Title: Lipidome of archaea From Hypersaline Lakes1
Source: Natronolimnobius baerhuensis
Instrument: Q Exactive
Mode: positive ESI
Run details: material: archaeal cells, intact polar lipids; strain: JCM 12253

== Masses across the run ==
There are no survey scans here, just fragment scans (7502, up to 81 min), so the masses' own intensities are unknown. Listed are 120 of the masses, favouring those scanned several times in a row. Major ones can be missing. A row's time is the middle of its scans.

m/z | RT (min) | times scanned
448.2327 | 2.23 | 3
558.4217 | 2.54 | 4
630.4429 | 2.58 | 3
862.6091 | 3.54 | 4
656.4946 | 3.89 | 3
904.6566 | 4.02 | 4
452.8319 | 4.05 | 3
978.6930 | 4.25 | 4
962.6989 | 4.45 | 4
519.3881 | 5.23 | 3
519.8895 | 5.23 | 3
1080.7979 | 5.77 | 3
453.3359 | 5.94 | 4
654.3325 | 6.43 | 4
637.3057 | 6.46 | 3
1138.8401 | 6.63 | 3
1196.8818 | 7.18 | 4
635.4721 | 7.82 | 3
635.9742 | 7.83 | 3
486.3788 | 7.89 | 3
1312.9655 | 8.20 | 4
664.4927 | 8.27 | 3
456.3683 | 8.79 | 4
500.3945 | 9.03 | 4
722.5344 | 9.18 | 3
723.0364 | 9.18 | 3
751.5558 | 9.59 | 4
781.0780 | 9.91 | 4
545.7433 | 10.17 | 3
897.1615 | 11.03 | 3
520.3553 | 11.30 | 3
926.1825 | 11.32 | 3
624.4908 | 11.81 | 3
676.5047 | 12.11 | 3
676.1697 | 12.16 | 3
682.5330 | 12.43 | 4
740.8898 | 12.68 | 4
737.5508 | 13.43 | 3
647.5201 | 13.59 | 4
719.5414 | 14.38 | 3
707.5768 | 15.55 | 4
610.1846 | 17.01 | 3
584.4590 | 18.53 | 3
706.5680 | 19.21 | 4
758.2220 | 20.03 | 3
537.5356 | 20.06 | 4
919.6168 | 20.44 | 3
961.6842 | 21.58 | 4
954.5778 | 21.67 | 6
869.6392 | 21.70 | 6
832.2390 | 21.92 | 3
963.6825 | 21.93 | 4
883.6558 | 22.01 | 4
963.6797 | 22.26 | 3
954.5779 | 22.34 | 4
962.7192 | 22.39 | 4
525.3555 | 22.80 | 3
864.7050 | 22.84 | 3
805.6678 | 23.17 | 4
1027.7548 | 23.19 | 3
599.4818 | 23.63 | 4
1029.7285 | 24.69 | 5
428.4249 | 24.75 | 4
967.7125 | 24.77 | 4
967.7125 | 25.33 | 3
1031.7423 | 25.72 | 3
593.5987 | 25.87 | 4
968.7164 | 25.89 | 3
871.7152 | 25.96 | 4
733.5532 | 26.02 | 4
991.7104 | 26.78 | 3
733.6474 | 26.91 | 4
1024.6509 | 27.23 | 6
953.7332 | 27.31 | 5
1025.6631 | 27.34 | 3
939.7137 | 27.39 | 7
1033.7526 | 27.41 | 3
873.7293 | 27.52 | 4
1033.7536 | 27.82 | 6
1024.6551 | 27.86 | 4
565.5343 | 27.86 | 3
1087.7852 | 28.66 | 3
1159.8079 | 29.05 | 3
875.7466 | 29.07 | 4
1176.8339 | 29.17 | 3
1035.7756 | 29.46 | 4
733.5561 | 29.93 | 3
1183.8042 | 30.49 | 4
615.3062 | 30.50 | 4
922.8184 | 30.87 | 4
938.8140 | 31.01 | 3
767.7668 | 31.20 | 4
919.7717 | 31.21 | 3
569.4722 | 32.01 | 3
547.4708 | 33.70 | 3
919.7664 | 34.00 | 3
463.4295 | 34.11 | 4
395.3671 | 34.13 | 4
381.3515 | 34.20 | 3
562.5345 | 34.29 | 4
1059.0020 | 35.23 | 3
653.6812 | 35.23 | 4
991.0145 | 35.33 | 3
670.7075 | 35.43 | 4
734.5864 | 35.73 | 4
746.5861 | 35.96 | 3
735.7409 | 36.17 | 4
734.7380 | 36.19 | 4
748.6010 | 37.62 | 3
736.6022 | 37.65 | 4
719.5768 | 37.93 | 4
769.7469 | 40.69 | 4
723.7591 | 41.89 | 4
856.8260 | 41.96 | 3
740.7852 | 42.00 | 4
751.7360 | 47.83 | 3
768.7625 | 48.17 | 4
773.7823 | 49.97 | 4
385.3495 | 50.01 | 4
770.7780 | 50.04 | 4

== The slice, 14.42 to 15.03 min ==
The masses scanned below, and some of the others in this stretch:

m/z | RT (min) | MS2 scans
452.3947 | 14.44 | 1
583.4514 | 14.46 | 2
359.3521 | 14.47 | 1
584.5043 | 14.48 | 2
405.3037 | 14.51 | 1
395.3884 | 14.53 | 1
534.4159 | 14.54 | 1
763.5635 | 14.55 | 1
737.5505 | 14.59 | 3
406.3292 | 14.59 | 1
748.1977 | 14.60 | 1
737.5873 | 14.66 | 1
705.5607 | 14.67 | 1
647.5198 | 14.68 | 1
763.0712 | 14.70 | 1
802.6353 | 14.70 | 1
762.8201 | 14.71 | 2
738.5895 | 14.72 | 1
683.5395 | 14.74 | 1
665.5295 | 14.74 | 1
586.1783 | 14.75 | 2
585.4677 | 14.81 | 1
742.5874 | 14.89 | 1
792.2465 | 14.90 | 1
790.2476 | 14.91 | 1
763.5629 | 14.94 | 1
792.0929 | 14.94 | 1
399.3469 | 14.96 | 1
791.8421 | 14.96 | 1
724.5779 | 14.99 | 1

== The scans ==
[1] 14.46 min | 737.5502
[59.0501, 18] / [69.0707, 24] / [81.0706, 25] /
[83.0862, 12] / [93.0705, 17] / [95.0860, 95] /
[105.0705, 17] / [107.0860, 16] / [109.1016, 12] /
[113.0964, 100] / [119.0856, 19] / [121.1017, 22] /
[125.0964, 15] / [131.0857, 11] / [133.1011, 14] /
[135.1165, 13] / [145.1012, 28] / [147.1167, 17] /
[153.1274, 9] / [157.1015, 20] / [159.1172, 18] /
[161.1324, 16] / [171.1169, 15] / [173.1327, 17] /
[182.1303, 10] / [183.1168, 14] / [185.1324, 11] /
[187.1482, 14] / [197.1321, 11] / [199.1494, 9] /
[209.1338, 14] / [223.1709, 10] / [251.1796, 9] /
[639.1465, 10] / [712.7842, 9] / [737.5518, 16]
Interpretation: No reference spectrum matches. No confident formula. Low-mass fragments fit 173.1327 C13H17+, 159.1172 C12H15+, 157.1015 C12H13+, 131.0857 C10H11+, 125.0964 C8H13O+, 121.1017 C9H13+, 119.0856 C9H11+, 113.0964 C7H13O+, 109.1016 C8H13+, 107.0860 C8H11+, 105.0705 C8H9+, 95.0860 C7H11+, 93.0705 C7H9+, 83.0862 C6H11+, 81.0706 C6H9+, 69.0707 C5H9+.

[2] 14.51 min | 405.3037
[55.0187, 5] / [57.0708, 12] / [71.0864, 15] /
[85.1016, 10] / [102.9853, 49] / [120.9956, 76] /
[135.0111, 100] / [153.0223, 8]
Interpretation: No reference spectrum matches. Formula candidates: C22H45O4S+, score 0.55. If right, neutral C22H44O4S, [M+H]+. If C22H45O4S+: assigned ions: 153.0223 C4H9O4S+, 135.0111 C4H7O3S+, 120.9956 C3H5O3S+, 102.9853 C3H3O2S+, 85.1016 C6H13+, 71.0864 C5H11+, 57.0708 C4H9+, 55.0187 C3H3O+.

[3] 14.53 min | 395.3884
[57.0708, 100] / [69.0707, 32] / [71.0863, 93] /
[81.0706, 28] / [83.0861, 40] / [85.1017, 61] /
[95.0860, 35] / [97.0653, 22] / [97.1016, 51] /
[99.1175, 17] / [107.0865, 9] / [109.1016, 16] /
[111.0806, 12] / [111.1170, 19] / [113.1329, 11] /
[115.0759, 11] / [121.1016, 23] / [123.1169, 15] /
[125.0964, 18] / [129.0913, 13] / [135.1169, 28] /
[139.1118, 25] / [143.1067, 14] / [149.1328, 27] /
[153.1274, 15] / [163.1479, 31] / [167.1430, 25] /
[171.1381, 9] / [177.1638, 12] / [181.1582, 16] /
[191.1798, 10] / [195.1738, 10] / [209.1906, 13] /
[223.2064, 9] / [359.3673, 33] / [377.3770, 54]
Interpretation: Composition C26H51O2+; not identified further. Estimated probability 0.99. Class: Fatty Acyls.
Peak assignments:
  223.2064 C15H27O+
  209.1906 C14H25O+
  191.1798 C14H23+
  177.1638 C13H21+
  171.1381 C10H19O2+
  167.1430 C11H19O+
  163.1479 C12H19+
  153.1274 C10H17O+
  149.1328 C11H17+
  143.1067 C8H15O2+
  139.1118 C9H15O+
  135.1169 C10H15+
  129.0913 C7H13O2+
  125.0964 C8H13O+
  123.1169 C9H15+
  121.1016 C9H13+
  115.0759 C6H11O2+
  113.1329 C8H17+
  111.1170 C8H15+
  111.0806 C7H11O+
  109.1016 C8H13+
  107.0865 C8H11+
  99.1175 C7H15+
  97.1016 C7H13+
  97.0653 C6H9O+
  95.0860 C7H11+
  85.1017 C6H13+
  83.0861 C6H11+
  81.0706 C6H9+
  71.0863 C5H11+
  69.0707 C5H9+
  57.0708 C4H9+

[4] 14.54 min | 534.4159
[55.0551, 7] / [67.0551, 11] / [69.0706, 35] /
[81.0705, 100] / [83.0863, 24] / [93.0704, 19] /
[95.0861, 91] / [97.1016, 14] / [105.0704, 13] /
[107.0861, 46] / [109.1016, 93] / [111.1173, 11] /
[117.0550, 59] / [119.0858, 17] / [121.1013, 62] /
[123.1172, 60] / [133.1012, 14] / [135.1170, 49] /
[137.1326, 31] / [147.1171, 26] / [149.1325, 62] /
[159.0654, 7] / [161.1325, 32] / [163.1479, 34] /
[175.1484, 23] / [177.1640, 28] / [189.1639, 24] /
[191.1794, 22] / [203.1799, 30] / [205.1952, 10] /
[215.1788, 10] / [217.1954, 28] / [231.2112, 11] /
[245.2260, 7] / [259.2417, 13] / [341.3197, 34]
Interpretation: Likely formula C32H52O5 ([M+NH4]+, ion C32H56NO5+). Estimated probability 0.99. Class: Prenol lipids.
Structure candidates for C32H52O5 [M+NH4]+, most likely first:
  CC(=O)OCC(COCC=C(C)CCC=C(C)CCC=C(C)CCC=C(C)CCC=C(C)C)OC(C)=O (in silico): 18%
  other: 82%
Peak assignments:
  231.2112 C17H27+
  217.1954 C16H25+
  205.1952 C15H25+
  203.1799 C15H23+
  191.1794 C14H23+
  189.1639 C14H21+
  177.1640 C13H21+
  175.1484 C13H19+
  163.1479 C12H19+
  161.1325 C12H17+
  159.0654 C7H11O4+
  149.1325 C11H17+
  147.1171 C11H15+
  137.1326 C10H17+
  135.1170 C10H15+
  133.1012 C10H13+
  123.1172 C9H15+
  121.1013 C9H13+
  119.0858 C9H11+
  117.0550 C5H9O3+
  111.1173 C8H15+
  109.1016 C8H13+
  107.0861 C8H11+
  105.0704 C8H9+
  97.1016 C7H13+
  95.0861 C7H11+
  93.0704 C7H9+
  83.0863 C6H11+
  81.0705 C6H9+
  69.0706 C5H9+
  67.0551 C5H7+
  55.0551 C4H7+

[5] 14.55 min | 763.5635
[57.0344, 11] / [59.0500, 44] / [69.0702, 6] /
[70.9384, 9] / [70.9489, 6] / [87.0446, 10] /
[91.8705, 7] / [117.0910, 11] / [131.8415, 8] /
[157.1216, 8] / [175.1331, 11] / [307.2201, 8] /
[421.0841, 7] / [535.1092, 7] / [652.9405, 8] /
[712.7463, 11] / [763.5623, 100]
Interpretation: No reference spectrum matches. No confident formula. Low-mass fragments fit 117.0910 C6H13O2+, 87.0446 C4H7O2+, 69.0702 C5H9+.

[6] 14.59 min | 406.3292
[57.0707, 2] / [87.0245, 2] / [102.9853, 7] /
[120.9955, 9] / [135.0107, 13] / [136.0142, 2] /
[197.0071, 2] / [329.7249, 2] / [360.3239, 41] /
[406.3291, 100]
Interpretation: Ion formula probably C23H45NNaO3+. Estimated probability 0.59.
Peak assignments:
  406.3291 C23H45NNaO3+ (precursor)
  360.3239 C22H43NNaO+ (CH2O2 lost)
  57.0707 C4H9+

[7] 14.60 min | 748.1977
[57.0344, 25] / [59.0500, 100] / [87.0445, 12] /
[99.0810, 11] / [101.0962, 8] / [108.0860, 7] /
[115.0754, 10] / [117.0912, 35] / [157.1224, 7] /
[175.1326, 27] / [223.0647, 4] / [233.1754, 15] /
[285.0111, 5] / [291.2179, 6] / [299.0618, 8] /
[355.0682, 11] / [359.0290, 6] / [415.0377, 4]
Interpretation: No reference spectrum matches. No confident formula. Low-mass fragments fit 117.0912 C6H13O2+, 115.0754 C6H11O2+, 101.0962 C6H13O+, 99.0810 C6H11O+, 87.0445 C4H7O2+.

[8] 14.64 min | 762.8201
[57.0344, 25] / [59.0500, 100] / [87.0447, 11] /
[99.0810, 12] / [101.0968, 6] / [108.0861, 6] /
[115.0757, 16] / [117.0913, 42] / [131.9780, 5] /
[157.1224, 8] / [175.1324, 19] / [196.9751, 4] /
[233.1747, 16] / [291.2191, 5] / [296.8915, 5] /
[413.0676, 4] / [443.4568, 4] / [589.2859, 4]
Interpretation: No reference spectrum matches. No confident formula. Low-mass fragments fit 117.0913 C6H13O2+, 115.0757 C6H11O2+, 101.0968 C6H13O+, 99.0810 C6H11O+, 87.0447 C4H7O2+.

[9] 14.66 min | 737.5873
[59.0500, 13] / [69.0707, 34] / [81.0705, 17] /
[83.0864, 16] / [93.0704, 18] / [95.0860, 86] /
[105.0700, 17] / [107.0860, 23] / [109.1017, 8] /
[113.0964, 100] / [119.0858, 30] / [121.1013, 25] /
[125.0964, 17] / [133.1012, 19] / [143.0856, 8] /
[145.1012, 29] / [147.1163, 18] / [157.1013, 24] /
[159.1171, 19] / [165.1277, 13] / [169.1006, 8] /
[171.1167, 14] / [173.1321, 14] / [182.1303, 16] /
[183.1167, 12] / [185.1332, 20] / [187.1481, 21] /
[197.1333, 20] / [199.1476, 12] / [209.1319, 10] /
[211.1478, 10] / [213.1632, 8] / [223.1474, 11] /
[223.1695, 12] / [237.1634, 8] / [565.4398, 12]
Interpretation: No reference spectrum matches. Formula candidates: C51H77O3+, score 0.56. If right, neutral C51H76O3, [M+H]+. If C51H77O3+: assigned product ions: 223.1695 C14H23O2+, 197.1333 C15H17+, 187.1481 C14H19+, 185.1332 C14H17+, 183.1167 C14H15+, 171.1167 C13H15+, 165.1277 C11H17O+, 159.1171 C12H15+, 157.1013 C12H13+, 145.1012 C11H13+, 143.0856 C11H11+, 133.1012 C10H13+, 125.0964 C8H13O+, 121.1013 C9H13+, 119.0858 C9H11+, 113.0964 C7H13O+, 109.1017 C8H13+, 107.0860 C8H11+, 105.0700 C8H9+, 95.0860 C7H11+, 93.0704 C7H9+, 83.0864 C6H11+, 81.0705 C6H9+, 69.0707 C5H9+, 59.0500 C3H7O+.

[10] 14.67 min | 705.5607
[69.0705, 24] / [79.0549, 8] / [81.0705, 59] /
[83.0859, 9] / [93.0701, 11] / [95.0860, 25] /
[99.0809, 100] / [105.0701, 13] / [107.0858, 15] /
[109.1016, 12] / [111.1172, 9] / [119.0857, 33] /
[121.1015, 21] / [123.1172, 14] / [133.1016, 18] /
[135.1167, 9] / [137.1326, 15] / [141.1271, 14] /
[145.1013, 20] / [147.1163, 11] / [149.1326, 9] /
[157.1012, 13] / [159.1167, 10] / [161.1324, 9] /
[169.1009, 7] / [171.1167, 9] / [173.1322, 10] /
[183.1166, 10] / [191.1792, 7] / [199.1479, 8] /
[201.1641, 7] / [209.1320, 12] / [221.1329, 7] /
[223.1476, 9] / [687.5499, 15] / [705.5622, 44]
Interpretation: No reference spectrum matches. Formula candidates: C50H73O2+, score 0.81. If right, neutral C50H72O2, [M+H]+. If C50H73O2+: peaks explained: 221.1329 C17H17+, 201.1641 C15H21+, 191.1792 C14H23+, 183.1166 C14H15+, 173.1322 C13H17+, 171.1167 C13H15+, 169.1009 C13H13+, 161.1324 C12H17+, 159.1167 C12H15+, 157.1012 C12H13+, 149.1326 C11H17+, 145.1013 C11H13+, 141.1271 C9H17O+, 137.1326 C10H17+, 135.1167 C10H15+, 133.1016 C10H13+, 123.1172 C9H15+, 121.1015 C9H13+, 119.0857 C9H11+, 111.1172 C8H15+, 109.1016 C8H13+, 107.0858 C8H11+, 105.0701 C8H9+, 99.0809 C6H11O+, 95.0860 C7H11+, 93.0701 C7H9+, 83.0859 C6H11+, 81.0705 C6H9+, 79.0549 C6H7+, 69.0705 C5H9+.

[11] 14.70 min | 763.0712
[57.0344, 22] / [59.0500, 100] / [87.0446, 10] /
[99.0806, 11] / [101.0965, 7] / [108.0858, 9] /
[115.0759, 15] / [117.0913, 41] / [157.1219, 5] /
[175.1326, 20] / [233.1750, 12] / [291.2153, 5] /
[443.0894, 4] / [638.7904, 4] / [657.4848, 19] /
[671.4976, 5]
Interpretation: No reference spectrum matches. No confident formula. Low-mass fragments fit 117.0913 C6H13O2+, 115.0759 C6H11O2+, 101.0965 C6H13O+, 99.0806 C6H11O+, 87.0446 C4H7O2+.

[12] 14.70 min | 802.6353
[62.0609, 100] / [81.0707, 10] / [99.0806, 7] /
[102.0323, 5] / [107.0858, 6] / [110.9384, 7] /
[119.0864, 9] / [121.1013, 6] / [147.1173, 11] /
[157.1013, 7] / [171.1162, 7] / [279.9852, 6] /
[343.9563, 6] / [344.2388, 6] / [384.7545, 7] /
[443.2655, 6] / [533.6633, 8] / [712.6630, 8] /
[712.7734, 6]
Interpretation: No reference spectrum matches. No confident formula. Low-mass fragments fit 157.1013 C12H13+, 147.1173 C11H15+, 121.1013 C9H13+, 119.0864 C9H11+, 107.0858 C8H11+, 99.0806 C6H11O+, 81.0707 C6H9+.

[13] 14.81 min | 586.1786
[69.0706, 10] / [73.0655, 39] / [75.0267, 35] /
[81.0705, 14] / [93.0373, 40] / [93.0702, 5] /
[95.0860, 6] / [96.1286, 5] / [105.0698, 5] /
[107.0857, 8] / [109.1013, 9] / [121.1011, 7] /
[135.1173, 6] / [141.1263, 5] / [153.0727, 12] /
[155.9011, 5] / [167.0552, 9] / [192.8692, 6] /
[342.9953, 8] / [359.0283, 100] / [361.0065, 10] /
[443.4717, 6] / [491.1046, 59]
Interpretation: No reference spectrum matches. No confident formula. Low-mass fragments fit 135.1173 C10H15+, 121.1011 C9H13+, 109.1013 C8H13+, 107.0857 C8H11+, 105.0698 C8H9+, 95.0860 C7H11+, 93.0702 C7H9+, 81.0705 C6H9+, 73.0655 C4H9O+, 69.0706 C5H9+.

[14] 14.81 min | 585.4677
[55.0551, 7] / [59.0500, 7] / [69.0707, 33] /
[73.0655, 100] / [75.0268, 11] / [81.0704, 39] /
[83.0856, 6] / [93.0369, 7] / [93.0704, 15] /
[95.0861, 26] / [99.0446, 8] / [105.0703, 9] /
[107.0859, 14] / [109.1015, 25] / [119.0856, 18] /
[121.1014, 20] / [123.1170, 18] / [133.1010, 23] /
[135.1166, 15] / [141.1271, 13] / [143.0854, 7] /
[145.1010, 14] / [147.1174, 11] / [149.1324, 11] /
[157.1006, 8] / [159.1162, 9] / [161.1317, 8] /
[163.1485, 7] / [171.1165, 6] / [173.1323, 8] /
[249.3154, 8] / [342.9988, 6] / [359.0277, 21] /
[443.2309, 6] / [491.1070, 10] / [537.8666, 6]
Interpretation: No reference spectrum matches. No confident formula. Low-mass fragments fit 163.1485 C12H19+, 147.1174 C11H15+, 123.1170 C9H15+, 121.1014 C9H13+, 119.0856 C9H11+, 109.1015 C8H13+, 107.0859 C8H11+, 105.0703 C8H9+, 99.0446 C5H7O2+, 95.0861 C7H11+, 93.0704 C7H9+, 83.0856 C6H11+, 81.0704 C6H9+, 73.0655 C4H9O+.

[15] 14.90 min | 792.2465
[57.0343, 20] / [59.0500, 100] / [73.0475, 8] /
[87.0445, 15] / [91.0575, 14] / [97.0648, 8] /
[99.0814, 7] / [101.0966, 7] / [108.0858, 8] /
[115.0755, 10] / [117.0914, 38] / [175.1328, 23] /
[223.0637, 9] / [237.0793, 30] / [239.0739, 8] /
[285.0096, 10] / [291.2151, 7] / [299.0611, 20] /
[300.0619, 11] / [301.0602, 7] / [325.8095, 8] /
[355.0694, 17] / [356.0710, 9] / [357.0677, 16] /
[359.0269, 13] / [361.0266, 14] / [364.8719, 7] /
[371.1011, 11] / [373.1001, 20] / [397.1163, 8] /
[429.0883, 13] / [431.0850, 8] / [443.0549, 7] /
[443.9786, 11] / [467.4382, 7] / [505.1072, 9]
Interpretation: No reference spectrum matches. No confident formula. Low-mass fragments fit 117.0914 C6H13O2+, 115.0755 C6H11O2+, 101.0966 C6H13O+, 99.0814 C6H11O+, 97.0648 C6H9O+, 87.0445 C4H7O2+.

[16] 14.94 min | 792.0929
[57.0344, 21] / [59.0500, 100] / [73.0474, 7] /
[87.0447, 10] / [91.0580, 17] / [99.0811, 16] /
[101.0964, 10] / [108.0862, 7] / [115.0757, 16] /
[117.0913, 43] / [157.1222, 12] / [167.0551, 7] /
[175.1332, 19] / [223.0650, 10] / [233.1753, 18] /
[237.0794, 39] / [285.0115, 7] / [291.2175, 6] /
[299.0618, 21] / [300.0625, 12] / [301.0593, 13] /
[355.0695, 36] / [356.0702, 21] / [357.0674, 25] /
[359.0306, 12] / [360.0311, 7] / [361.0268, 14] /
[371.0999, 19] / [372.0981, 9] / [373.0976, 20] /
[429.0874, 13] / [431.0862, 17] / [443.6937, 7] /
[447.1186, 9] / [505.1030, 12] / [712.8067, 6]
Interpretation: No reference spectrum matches. No confident formula. Low-mass fragments fit 117.0913 C6H13O2+, 115.0757 C6H11O2+, 101.0964 C6H13O+, 99.0811 C6H11O+, 87.0447 C4H7O2+.

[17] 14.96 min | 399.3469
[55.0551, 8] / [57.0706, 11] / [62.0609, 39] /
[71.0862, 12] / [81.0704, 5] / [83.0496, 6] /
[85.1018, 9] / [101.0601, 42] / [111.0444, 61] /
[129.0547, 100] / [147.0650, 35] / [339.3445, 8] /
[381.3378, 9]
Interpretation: Likely formula C24H46O4 ([M+H]+, ion C24H47O4+). Estimated probability 0.99. Class: Fatty Acyls.
Structure candidates for C24H46O4 [M+H]+, most likely first:
  6-octadecoxy-6-oxohexanoic acid, CCCCCCCCCCCCCCCCCCOC(=O)CCCCC(=O)O: 29%
  6-(16-methylheptadecoxy)-6-oxohexanoic acid, CC(C)CCCCCCCCCCCCCCCOC(=O)CCCCC(=O)O: 21%
  bis(2-ethylheptyl) hexanedioate, CCCCCC(CC)COC(=O)CCCCC(=O)OCC(CC)CCCCC (in silico): 3%
  other: 47%
Peak assignments:
  381.3378 C24H45O3+ (H2O lost)
  147.0650 C6H11O4+
  129.0547 C6H9O3+
  111.0444 C6H7O2+
  101.0601 C5H9O2+
  85.1018 C6H13+
  83.0496 C5H7O+
  81.0704 C6H9+
  71.0862 C5H11+
  57.0706 C4H9+
  55.0551 C4H7+

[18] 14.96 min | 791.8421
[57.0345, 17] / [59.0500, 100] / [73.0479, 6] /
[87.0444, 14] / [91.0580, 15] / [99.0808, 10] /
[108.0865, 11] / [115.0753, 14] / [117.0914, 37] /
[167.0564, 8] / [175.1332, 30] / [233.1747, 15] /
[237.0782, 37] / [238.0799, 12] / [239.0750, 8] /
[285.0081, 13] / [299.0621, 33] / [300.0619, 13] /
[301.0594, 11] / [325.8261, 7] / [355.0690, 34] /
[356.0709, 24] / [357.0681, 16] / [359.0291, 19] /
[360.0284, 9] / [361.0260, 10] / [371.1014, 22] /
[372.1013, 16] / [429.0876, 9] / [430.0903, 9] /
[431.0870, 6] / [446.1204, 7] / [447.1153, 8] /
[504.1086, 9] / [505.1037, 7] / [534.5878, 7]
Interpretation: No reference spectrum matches. No confident formula. Low-mass fragments fit 117.0914 C6H13O2+, 99.0808 C6H11O+, 87.0444 C4H7O2+.

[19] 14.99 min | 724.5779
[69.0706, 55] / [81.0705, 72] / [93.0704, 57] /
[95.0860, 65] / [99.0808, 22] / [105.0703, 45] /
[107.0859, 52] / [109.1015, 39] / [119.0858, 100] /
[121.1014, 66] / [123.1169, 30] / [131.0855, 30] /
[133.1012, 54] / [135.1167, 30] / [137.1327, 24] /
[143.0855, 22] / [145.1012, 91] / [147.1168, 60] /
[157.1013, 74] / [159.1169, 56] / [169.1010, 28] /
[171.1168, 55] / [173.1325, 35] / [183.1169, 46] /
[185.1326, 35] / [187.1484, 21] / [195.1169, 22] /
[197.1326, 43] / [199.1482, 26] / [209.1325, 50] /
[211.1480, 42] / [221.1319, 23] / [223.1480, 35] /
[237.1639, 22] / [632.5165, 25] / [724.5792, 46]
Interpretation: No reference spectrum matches. No confident formula. Low-mass fragments fit 159.1169 C12H15+, 157.1013 C12H13+, 145.1012 C11H13+, 137.1327 C10H17+, 133.1012 C10H13+, 131.0855 C10H11+, 123.1169 C9H15+, 121.1014 C9H13+, 119.0858 C9H11+, 109.1015 C8H13+, 107.0859 C8H11+, 105.0703 C8H9+, 99.0808 C6H11O+, 95.0860 C7H11+, 93.0704 C7H9+, 81.0705 C6H9+, 69.0706 C5H9+.

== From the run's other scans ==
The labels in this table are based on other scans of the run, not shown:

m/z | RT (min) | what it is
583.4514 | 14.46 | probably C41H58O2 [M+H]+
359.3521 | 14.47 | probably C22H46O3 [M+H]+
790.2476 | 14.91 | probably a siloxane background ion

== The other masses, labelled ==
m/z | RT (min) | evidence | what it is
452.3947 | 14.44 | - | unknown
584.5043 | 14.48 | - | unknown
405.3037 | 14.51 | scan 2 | unknown
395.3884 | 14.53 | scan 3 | C26H51O2+
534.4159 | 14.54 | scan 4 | probably C32H52O5 [M+NH4]+
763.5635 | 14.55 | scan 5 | unknown
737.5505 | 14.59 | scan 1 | unknown
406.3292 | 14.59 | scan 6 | tentatively C23H45NNaO3+
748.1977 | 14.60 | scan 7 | unknown
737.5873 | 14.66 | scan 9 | unknown
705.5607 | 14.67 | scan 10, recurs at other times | unknown (perhaps background, or a peak's tail)
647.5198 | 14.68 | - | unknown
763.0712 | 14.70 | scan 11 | unknown
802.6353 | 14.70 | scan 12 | unknown
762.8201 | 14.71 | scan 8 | unknown
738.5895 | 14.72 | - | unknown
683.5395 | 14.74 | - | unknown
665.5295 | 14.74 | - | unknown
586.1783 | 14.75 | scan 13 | unknown
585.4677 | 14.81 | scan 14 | unknown
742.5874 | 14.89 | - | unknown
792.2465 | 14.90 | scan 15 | unknown
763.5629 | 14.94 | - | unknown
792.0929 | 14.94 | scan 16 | unknown
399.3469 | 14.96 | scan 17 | probably C24H46O4 [M+H]+
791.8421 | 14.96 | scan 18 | unknown
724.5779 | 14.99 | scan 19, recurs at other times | unknown (perhaps background, or a peak's tail)